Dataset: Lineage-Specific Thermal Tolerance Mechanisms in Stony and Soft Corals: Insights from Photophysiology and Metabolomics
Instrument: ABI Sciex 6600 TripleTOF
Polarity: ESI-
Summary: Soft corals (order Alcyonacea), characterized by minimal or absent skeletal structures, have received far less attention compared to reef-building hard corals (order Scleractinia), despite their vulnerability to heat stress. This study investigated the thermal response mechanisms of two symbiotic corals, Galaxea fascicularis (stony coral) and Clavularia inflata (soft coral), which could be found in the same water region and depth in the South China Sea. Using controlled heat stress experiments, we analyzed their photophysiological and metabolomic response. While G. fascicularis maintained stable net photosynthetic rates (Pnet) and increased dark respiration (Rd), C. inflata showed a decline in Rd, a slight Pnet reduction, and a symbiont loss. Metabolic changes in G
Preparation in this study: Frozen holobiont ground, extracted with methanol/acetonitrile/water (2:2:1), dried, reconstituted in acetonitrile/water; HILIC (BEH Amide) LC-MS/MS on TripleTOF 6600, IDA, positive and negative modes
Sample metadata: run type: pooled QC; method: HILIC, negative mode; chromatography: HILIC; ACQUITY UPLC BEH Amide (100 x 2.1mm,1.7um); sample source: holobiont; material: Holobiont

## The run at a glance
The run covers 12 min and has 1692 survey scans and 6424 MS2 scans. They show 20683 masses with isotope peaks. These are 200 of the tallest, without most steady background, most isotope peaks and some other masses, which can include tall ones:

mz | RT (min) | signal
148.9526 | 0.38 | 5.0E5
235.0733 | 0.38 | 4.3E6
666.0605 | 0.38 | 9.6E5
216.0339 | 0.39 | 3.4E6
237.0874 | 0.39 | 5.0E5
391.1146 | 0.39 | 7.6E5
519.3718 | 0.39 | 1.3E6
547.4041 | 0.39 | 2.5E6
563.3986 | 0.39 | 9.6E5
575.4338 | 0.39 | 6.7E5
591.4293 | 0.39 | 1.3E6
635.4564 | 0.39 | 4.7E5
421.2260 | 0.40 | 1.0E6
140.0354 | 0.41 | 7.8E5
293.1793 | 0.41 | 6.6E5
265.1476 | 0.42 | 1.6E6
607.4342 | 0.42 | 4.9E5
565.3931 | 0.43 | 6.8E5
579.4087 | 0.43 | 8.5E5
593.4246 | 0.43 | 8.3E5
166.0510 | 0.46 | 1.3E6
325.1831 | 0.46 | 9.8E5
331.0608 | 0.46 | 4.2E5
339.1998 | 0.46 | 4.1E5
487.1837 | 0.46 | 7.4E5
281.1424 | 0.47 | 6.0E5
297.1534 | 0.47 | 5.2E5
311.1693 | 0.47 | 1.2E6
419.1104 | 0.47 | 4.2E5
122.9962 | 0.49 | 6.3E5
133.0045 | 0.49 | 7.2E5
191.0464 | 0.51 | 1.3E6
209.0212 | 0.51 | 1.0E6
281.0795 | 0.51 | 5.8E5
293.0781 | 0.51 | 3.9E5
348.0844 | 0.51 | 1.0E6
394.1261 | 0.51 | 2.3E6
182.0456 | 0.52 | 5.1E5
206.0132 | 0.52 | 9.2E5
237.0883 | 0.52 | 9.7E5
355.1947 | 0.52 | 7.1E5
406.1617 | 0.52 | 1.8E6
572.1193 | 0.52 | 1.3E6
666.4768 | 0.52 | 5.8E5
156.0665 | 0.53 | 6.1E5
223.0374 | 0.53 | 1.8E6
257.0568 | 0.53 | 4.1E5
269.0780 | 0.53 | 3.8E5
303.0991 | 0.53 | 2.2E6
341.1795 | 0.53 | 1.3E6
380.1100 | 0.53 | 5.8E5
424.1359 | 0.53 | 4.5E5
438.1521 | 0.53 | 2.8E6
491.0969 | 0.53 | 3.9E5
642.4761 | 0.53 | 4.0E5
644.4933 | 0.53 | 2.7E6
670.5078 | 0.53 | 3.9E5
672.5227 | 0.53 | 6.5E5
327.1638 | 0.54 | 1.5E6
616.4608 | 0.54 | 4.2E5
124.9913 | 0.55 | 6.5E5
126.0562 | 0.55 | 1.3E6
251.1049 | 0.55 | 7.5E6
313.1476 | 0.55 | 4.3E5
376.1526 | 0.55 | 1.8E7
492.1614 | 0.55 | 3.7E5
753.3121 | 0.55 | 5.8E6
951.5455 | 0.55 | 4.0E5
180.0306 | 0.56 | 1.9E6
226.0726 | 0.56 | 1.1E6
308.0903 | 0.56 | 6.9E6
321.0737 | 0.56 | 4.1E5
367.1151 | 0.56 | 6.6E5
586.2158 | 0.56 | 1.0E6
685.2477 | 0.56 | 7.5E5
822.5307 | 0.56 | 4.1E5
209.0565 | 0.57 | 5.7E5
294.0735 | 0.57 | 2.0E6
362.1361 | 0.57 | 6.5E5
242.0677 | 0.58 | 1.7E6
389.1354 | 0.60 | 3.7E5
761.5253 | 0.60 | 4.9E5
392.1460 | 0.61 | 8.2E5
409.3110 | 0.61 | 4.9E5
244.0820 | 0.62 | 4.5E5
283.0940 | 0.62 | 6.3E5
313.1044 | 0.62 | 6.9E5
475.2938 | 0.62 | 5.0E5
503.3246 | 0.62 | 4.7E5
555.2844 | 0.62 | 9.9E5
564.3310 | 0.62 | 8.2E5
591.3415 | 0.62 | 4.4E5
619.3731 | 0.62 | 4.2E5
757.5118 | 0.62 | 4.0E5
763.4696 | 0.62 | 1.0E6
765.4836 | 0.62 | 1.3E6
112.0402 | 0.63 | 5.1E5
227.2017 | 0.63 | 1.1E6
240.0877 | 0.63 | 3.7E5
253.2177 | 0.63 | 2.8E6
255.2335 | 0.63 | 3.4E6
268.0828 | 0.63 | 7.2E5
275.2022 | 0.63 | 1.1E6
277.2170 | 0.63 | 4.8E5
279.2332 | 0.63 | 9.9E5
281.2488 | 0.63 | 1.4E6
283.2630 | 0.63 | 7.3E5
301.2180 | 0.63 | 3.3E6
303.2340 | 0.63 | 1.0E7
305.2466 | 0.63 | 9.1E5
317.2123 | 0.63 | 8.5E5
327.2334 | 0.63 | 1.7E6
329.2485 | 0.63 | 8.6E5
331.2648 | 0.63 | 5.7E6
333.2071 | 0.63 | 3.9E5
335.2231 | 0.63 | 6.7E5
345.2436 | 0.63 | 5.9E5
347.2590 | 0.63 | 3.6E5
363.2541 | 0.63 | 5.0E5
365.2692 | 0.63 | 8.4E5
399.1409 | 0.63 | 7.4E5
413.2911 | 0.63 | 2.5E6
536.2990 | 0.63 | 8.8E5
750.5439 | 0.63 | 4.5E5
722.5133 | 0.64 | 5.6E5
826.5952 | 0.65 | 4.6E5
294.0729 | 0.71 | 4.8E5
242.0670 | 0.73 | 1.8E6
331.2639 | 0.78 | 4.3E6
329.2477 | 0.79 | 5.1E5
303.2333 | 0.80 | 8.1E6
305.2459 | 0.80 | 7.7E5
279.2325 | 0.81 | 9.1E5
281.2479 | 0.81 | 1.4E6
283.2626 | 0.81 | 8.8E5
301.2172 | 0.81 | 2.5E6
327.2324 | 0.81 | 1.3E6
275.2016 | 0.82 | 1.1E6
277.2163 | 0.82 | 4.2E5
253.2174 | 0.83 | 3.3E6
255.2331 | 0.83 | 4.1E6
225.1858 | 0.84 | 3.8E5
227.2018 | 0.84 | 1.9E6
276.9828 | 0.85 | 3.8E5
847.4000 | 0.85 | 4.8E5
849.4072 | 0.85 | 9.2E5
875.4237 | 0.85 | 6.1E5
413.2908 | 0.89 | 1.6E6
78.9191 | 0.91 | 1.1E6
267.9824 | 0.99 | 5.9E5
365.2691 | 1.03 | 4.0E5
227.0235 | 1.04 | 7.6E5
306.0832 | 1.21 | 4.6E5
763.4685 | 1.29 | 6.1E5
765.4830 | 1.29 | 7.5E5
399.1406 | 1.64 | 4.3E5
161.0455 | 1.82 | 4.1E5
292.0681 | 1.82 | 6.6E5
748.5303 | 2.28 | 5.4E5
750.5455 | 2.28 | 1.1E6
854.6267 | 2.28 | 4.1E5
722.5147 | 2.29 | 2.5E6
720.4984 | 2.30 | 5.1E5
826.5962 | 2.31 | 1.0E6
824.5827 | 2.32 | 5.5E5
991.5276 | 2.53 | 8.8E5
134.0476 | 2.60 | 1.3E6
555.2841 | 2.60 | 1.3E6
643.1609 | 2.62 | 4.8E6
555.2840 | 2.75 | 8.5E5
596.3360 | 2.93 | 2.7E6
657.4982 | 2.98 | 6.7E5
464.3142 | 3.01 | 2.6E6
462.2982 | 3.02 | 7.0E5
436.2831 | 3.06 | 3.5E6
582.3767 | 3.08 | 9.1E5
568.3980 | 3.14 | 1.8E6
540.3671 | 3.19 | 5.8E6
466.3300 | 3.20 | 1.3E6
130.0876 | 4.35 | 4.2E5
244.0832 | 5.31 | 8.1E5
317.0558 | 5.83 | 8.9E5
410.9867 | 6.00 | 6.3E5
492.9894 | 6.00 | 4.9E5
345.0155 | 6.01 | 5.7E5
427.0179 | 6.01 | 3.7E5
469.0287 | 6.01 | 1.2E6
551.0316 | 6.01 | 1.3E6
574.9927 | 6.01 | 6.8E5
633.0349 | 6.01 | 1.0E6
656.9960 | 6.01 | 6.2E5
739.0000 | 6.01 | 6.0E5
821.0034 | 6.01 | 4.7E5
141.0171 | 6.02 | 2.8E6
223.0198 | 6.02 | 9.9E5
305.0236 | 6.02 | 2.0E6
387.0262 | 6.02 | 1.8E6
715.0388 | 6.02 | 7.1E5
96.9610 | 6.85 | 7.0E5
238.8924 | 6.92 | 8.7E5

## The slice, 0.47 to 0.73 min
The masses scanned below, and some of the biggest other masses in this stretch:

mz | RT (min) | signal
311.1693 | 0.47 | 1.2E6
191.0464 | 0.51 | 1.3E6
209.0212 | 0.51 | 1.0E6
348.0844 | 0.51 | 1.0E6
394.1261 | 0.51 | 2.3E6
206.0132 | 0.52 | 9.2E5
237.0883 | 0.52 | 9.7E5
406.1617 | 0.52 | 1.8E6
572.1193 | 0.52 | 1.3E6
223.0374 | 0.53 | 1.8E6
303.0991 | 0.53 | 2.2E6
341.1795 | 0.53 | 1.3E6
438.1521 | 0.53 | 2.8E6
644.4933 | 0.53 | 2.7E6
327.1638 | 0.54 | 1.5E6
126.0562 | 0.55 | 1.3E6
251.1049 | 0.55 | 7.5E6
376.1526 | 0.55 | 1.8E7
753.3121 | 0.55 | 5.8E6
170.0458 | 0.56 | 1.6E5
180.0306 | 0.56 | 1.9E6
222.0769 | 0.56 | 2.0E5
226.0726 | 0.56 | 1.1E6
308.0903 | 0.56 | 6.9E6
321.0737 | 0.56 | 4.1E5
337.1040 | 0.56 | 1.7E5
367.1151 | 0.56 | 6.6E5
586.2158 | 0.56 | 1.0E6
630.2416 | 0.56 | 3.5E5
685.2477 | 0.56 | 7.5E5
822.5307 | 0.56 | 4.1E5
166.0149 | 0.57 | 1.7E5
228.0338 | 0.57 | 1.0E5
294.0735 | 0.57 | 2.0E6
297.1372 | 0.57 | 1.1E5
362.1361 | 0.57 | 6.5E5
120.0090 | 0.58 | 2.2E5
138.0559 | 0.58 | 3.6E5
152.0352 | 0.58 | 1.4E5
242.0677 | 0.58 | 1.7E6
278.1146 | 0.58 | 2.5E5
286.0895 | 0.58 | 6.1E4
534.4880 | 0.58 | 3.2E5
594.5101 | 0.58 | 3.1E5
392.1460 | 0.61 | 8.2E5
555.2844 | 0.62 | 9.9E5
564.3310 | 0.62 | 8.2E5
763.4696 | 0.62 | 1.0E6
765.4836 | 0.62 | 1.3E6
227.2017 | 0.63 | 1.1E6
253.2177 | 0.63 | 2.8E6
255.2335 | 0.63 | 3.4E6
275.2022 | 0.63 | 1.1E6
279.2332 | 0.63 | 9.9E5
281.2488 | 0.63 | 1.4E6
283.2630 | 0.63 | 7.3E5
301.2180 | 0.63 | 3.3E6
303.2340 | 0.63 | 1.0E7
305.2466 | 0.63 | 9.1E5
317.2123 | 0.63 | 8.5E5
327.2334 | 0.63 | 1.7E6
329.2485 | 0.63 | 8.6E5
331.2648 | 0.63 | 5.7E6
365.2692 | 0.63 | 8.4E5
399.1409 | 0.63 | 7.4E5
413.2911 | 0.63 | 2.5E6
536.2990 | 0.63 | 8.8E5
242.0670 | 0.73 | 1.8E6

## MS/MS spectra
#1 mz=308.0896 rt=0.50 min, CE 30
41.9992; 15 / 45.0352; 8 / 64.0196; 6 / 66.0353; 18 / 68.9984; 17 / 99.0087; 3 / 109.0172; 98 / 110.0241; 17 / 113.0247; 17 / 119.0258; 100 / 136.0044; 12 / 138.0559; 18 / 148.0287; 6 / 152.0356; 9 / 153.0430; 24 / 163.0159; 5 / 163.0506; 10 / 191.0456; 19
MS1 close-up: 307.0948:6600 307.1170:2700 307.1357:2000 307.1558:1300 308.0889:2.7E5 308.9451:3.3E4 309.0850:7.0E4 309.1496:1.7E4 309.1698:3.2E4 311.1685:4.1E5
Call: C13H14N3O6-; most likely C13H15N3O6 as [M-H]-. No structure assigned.
Peaks:
  191.0456 = C9H7N2O3-
  163.0506 = C8H7N2O2-
  152.0356 = C7H6NO3-
  138.0559 = C7H8NO2-
  113.0247 = C5H5O3-
  110.0241 = C5H4NO2-
  68.9984 = C3HO2-
  66.0353 = C4H4N-
  64.0196 = C4H2N-
  45.0352 = C2H5O-
  41.9992 = CNO-

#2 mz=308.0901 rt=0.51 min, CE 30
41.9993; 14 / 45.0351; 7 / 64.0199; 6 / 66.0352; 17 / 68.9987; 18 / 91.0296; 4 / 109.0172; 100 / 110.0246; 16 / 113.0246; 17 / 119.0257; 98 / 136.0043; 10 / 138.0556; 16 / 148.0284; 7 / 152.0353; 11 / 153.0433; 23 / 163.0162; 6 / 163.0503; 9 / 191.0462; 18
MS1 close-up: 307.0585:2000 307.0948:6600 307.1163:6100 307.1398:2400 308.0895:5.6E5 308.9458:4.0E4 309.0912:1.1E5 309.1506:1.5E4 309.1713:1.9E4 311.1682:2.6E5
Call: C13H14N3O6-; most likely C13H15N3O6 as [M-H]-. No structure assigned.
Peaks:
  191.0462 = C9H7N2O3-
  163.0503 = C8H7N2O2-
  152.0353 = C7H6NO3-
  138.0556 = C7H8NO2-
  113.0246 = C5H5O3-
  110.0246 = C5H4NO2-
  68.9987 = C3HO2-
  66.0352 = C4H4N-
  64.0199 = C4H2N-
  45.0351 = C2H5O-
  41.9993 = CNO-

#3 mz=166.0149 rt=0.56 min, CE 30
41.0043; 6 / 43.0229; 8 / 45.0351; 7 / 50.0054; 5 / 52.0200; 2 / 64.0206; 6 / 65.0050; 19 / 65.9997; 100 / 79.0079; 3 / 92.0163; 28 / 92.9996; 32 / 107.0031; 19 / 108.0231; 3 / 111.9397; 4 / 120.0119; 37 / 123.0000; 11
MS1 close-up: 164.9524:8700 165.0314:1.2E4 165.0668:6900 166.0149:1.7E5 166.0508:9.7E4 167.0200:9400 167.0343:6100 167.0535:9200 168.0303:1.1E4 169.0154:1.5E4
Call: Composition C7H4NO4-; not identified further. Another ion of the same compound would help confirm this.

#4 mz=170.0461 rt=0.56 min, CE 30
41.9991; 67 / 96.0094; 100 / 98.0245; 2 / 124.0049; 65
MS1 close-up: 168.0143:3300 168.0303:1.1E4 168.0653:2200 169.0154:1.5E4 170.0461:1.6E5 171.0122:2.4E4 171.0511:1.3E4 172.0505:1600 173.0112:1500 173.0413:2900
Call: Composition C7H8NO4-; not identified further.
Peaks:
  96.0094 = C4H2NO2- loss of C3H6O2
  41.9991 = CNO-

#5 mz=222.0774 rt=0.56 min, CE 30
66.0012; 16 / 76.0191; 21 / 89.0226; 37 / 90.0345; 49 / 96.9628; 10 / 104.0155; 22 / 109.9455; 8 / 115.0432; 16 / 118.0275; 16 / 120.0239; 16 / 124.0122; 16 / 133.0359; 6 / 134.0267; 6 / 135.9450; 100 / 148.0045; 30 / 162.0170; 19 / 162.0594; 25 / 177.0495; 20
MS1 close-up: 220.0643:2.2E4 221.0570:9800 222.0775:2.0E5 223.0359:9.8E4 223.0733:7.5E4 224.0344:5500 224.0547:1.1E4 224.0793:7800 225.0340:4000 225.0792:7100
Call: Ion formula probably C11H12NO4-. Some main peaks are unassigned, so the spectrum may be mixed.

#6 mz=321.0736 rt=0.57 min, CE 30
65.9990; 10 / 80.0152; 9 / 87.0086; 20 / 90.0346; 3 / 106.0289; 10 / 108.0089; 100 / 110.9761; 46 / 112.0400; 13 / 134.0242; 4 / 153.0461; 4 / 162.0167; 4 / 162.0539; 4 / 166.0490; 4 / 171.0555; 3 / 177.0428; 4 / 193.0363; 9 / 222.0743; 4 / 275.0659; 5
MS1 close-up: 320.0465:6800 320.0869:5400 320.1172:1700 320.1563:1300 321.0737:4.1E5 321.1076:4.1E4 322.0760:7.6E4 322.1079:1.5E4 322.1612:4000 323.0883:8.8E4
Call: Fragments with one fitting formula: 87.0086 C3H3O3-, 80.0152 C4H2NO-.

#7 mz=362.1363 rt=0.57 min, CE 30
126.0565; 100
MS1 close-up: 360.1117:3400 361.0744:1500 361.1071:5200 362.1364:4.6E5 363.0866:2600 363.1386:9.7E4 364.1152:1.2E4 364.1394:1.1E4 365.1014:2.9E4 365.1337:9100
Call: Ion formula probably C17H20N3O6-. Another ion of the same compound would help confirm this.
Peaks:
  126.0565 = C6H8NO2-

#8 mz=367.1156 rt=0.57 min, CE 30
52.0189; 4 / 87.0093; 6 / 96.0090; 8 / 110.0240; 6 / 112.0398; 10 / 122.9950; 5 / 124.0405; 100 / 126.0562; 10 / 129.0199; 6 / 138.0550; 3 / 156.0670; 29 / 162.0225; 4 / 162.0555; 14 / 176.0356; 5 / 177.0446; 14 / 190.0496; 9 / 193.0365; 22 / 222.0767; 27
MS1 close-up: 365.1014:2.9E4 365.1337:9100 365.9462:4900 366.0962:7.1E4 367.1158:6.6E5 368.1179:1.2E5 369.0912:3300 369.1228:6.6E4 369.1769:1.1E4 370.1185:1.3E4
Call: Likely metal adduct ion.

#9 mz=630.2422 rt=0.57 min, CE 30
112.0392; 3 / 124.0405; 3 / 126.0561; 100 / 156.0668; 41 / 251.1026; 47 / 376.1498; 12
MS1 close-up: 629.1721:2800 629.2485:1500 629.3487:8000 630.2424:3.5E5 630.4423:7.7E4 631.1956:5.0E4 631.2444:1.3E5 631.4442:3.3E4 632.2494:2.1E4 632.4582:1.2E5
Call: Tentative formulas, best first: C28H40NO15- 0.41.

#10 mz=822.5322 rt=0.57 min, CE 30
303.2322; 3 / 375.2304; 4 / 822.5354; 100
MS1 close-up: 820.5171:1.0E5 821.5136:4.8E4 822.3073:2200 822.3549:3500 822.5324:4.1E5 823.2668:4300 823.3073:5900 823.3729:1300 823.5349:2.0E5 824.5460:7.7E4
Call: Composition C45H77NO10P-; not identified further.
Peaks:
  822.5354 = C45H77NO10P- precursor
  303.2322 = C20H31O2-

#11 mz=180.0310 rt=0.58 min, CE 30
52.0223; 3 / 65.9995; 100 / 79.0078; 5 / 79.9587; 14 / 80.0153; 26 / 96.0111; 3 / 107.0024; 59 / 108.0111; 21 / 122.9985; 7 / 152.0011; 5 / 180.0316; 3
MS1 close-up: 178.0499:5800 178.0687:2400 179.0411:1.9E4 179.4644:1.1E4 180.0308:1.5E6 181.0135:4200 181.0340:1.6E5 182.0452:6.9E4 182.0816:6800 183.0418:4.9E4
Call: Comes out with scan 3, and together they fit one molecule, C6H3NO2, as [M+HCOO]- there and [M+CH3COO]- here. That would make the ion C8H6NO4-.
Peaks:
  180.0316 = C8H6NO4- precursor
  80.0153 = C4H2NO-
  65.9995 = C3NO-

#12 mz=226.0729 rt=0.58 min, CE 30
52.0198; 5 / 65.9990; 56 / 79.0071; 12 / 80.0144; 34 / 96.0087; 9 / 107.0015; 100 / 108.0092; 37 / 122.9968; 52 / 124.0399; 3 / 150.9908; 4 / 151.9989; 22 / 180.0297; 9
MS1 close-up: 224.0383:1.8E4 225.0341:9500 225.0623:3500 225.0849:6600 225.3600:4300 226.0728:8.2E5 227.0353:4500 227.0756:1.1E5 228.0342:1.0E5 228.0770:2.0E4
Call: C10H12NO5-; most likely C10H13NO5 as [M-H]-. No structure assigned.
Chance of each structure for C10H13NO5 [M-H]-:
  0.09 diethyl 3-hydroxy-1H-pyrrole-2,5-dicarboxylate, CCOC(=O)c1cc(O)c(C(=O)OCC)[nH]1
  0.06 diethyl 3-hydroxy-1H-pyrrole-2,4-dicarboxylate, CCOC(=O)c1c[nH]c(C(=O)OCC)c1O
  0.85 not listed
Peaks:
  180.0297 = C8H6NO4- loss of C2H6O
  96.0087 = C4H2NO2-
  80.0144 = C4H2NO-
  65.9990 = C3NO-
  52.0198 = C3H2N-

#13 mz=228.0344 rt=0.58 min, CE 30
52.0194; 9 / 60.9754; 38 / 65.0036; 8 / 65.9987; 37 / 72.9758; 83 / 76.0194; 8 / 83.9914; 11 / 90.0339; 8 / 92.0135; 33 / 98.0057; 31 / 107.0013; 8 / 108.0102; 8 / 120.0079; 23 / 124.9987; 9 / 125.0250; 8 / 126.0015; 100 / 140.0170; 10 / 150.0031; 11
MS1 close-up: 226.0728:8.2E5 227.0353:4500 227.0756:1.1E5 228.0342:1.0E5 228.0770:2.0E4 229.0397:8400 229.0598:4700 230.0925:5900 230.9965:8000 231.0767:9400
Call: C9H10NO4S-; most likely C9H11NO4S as [M-H]-. No structure assigned.
Peaks:
  150.0031 = C7H4NOS- loss of C2H6O3
  140.0170 = C6H6NOS- loss of C3H4O3
  126.0015 = C5H4NOS-
  125.0250 = C6H5O3-
  98.0057 = C4H4NS-
  90.0339 = C6H4N-
  83.9914 = C3H2NS-
  72.9758 = C2HOS-
  65.9987 = C3NO-
  65.0036 = C4HO-
  60.9754 = CHOS-
  52.0194 = C3H2N-

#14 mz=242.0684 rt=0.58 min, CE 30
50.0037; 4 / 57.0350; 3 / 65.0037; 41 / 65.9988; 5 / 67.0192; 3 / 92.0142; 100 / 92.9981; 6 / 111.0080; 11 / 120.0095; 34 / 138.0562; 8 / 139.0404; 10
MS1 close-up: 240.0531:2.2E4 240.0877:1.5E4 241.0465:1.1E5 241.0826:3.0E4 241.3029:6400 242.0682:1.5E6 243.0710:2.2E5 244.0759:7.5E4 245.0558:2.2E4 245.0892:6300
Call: Ion formula probably C10H12NO6-.
Peaks:
  139.0404 = C7H7O3-
  138.0562 = C7H8NO2-
  111.0080 = C5H3O3-
  65.9988 = C3NO-
  65.0037 = C4HO-

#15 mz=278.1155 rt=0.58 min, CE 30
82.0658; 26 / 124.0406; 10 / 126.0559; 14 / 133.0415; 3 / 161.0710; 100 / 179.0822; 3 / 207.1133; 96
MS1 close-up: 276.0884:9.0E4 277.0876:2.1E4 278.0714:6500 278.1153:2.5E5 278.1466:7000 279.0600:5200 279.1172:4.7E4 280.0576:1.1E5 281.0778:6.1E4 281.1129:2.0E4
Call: Tentative formulas, best first: C13H16N3O4- 0.73. Top candidate: [M-H]- of C13H17N3O4. Under C13H16N3O4-: assigned ions: 207.1133 C11H15N2O2-, 161.0710 C9H9N2O-, 126.0559 C6H8NO2-, 124.0406 C6H6NO2-, 82.0658 C5H8N-.

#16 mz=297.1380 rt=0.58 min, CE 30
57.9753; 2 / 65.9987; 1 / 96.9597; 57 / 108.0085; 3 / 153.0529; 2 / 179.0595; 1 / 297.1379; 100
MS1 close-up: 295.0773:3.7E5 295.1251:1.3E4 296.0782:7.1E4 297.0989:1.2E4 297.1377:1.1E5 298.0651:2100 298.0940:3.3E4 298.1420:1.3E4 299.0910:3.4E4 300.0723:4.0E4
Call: Ion formula probably C12H25O6S-. Another ion of the same compound would help confirm this.
Peaks:
  297.1379 = C12H25O6S- precursor
  96.9597 = HO4S-

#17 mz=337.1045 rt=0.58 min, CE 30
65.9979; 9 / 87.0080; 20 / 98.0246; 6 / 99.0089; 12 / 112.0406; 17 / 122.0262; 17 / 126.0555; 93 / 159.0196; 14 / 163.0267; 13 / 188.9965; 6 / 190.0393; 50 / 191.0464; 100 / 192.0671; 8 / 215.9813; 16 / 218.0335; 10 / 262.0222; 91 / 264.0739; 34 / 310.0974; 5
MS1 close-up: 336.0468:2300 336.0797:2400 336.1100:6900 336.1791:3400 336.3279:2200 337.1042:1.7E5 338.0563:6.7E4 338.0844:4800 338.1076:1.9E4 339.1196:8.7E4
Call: Ion formula probably C15H17N2O7-.
Peaks:
  192.0671 = C10H10NO3-
  191.0464 = C9H7N2O3-
  126.0555 = C6H8NO2-
  112.0406 = C5H6NO2-
  99.0089 = C4H3O3-
  98.0246 = C4H4NO2-
  87.0080 = C3H3O3-
  65.9979 = C3NO-

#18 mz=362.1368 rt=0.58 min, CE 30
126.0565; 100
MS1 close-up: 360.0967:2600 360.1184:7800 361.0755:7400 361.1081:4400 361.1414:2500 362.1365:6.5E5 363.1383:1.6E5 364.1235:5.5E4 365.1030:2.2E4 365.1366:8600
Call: Ion formula probably C17H20N3O6-. Another ion of the same compound would help confirm this.
Peaks:
  126.0565 = C6H8NO2-

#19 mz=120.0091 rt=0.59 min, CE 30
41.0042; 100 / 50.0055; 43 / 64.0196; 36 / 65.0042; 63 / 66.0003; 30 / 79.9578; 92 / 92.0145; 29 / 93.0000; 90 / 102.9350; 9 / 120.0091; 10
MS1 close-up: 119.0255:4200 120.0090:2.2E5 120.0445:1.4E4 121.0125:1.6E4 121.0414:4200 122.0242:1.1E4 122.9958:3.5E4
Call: Appears at about the same time as scan 3, and the two masses fit one molecule, C6H3NO2, as [M+HCOO]- there and [M-H]- here. The ion is then C6H2NO2-.

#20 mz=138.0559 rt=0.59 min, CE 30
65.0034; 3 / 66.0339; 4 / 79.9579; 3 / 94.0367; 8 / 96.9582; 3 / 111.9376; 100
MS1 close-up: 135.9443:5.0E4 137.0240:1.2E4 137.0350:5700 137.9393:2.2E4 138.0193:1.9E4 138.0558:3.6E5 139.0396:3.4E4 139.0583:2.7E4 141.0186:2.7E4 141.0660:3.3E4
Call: Elutes with scan 1, which has this ion among its fragments, so it may be a piece broken off in the ion source. Without that clue: Ion formula probably C7H8NO2-. Some main peaks are unassigned, so the spectrum may be mixed.

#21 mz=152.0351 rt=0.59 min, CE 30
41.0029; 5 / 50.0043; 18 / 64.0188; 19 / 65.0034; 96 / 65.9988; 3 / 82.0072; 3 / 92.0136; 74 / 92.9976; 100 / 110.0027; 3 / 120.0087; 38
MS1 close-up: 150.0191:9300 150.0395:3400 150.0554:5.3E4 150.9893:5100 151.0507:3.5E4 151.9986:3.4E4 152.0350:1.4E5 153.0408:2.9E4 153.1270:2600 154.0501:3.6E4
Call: Appears at about the same time as scan 2, whose fragments include this mass, so it may be a piece formed before the scan. Going by this scan only: Composition C7H6NO3-; not identified further.
Peaks:
  65.0034 = C4HO- loss of C3H5NO2
  64.0188 = C4H2N- loss of C3H4O3
  50.0043 = C3N-
  41.0029 = C2HO-

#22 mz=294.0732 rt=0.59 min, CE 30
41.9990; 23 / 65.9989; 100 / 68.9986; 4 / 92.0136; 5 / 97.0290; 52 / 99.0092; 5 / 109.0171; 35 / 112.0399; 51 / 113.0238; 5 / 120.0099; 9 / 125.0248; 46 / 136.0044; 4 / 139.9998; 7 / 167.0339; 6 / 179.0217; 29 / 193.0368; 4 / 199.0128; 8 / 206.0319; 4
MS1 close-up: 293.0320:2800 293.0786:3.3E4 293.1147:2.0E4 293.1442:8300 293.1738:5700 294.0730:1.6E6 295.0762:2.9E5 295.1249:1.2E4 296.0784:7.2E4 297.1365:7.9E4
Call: Ion formula probably C12H12N3O6-.
Peaks:
  167.0339 = C8H7O4-
  125.0248 = C6H5O3-
  113.0238 = C5H5O3-
  112.0399 = C5H6NO2-
  99.0092 = C4H3O3-
  97.0290 = C5H5O2-
  68.9986 = C3HO2-
  65.9989 = C3NO-
  41.9990 = CNO-

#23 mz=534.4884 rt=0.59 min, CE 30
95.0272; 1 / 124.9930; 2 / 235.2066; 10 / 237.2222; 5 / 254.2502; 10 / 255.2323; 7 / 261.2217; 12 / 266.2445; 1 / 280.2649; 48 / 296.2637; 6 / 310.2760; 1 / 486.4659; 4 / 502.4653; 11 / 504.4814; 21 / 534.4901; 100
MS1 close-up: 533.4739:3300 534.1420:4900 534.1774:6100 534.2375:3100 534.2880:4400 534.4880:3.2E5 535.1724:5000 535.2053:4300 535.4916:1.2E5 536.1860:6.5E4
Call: Composition C34H64NO3-; not identified further.
Peaks:
  534.4901 = C34H64NO3- precursor
  504.4814 = C33H62NO2- loss of CH2O
  502.4653 = C33H60NO2- loss of CH4O
  486.4659 = C33H60NO- loss of CH4O2
  280.2649 = C18H34NO-
  261.2217 = C18H29O-
  255.2323 = C16H31O2-
  254.2502 = C16H32NO-
  237.2222 = C16H29O-
  235.2066 = C16H27O-

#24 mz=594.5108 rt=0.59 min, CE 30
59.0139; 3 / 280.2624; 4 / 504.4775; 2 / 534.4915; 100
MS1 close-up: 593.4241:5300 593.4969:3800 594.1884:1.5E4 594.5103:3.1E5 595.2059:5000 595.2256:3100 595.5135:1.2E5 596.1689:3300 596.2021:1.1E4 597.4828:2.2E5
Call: A weak lead: Cer 34:2;O2, C34H65NO3, [M+CH3COO]-.
Peaks:
  534.4915 = C34H64NO3- loss of C2H4O2

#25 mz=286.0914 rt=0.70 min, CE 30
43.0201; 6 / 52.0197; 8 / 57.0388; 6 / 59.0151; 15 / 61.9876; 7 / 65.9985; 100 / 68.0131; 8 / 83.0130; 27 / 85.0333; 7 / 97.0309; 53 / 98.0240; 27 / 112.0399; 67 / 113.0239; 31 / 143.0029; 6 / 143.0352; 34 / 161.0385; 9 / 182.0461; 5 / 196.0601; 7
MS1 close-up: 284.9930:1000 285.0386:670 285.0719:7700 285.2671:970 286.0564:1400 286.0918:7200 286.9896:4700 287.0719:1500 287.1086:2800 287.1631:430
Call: Mass differences fit C8H13NO5 to 83.0130. Fragments with one fitting formula: 68.0131 C3H2NO-, 59.0151 C2H3O2-, 52.0197 C3H2N-, 43.0201 C2H3O-.

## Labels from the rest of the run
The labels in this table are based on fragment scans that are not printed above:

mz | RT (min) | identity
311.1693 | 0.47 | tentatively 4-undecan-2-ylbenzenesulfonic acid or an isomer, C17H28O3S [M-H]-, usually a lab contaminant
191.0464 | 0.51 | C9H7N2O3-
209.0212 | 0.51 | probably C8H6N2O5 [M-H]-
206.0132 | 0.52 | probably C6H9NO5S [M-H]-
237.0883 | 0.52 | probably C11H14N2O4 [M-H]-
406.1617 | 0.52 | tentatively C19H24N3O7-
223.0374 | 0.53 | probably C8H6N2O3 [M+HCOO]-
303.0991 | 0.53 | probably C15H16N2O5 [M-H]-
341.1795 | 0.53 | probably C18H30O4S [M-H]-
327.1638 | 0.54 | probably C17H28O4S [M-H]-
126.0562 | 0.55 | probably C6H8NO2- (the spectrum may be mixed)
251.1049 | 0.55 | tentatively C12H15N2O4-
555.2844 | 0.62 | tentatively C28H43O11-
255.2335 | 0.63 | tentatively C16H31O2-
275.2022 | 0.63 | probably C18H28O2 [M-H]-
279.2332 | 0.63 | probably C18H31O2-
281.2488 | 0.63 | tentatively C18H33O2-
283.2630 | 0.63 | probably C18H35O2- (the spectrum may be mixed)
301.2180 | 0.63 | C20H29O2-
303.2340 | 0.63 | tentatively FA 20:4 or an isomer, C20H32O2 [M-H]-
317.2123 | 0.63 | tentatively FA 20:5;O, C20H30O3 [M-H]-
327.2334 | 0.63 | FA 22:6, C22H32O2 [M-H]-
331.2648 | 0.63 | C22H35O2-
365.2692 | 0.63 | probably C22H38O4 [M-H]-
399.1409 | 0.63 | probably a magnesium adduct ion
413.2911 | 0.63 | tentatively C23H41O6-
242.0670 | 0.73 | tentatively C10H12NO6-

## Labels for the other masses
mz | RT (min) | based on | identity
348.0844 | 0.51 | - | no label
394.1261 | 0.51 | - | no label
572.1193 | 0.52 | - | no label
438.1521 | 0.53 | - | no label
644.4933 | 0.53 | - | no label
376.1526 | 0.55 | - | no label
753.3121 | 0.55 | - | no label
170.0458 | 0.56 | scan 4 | C7H8NO4-
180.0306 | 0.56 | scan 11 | probably C8H7NO4 [M-H]-
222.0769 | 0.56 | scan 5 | tentatively C11H12NO4- (the spectrum may be mixed)
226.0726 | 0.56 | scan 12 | probably C10H13NO5 [M-H]-
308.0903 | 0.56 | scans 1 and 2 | probably C13H15N3O6 [M-H]-
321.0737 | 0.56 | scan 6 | no label
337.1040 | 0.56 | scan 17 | tentatively C15H17N2O7-
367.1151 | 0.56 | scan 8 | probably a metal adduct ion
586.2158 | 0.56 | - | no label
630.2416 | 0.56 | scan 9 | no label
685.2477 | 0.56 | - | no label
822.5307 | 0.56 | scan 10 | C45H77NO10P-
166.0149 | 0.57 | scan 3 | probably C7H4NO4-
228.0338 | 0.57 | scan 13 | probably C9H11NO4S [M-H]-
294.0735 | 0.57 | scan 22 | tentatively C12H12N3O6-
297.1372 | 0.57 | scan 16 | tentatively C12H25O6S-
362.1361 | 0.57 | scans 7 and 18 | tentatively C17H20N3O6-
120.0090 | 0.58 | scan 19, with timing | C6H2NO2-, probably an in-source fragment of the molecule that gives 242.0677 (tentatively C10H12NO6-)
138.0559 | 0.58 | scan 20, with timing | C7H8NO2-, probably an in-source fragment of the molecule that gives 308.0903 (C13H15N3O6)
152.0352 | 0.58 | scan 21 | C7H6NO3-
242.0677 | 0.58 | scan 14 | tentatively C10H12NO6-
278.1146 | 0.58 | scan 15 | no label
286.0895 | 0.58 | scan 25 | no label
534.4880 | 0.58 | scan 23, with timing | probably [M-H]- of the molecule that gives 594.5101 (tentatively Cer 34:2;O2)
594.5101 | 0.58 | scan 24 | tentatively Cer 34:2;O2, C34H65NO3 [M+CH3COO]-
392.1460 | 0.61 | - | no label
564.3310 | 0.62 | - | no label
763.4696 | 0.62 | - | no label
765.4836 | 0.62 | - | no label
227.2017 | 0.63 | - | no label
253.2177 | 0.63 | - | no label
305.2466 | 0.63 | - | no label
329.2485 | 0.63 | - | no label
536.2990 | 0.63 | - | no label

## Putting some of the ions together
- At 0.56 min, 2 masses probably come from one molecule, C13H15N3O6: 308.0903 [M-H]- and 138.0559 fragment.
- At 0.58 min, 2 masses probably come from one molecule, tentatively Cer 34:2;O2 (C34H65NO3): 594.5101 [M+CH3COO]- and 534.4880 [M-H]-.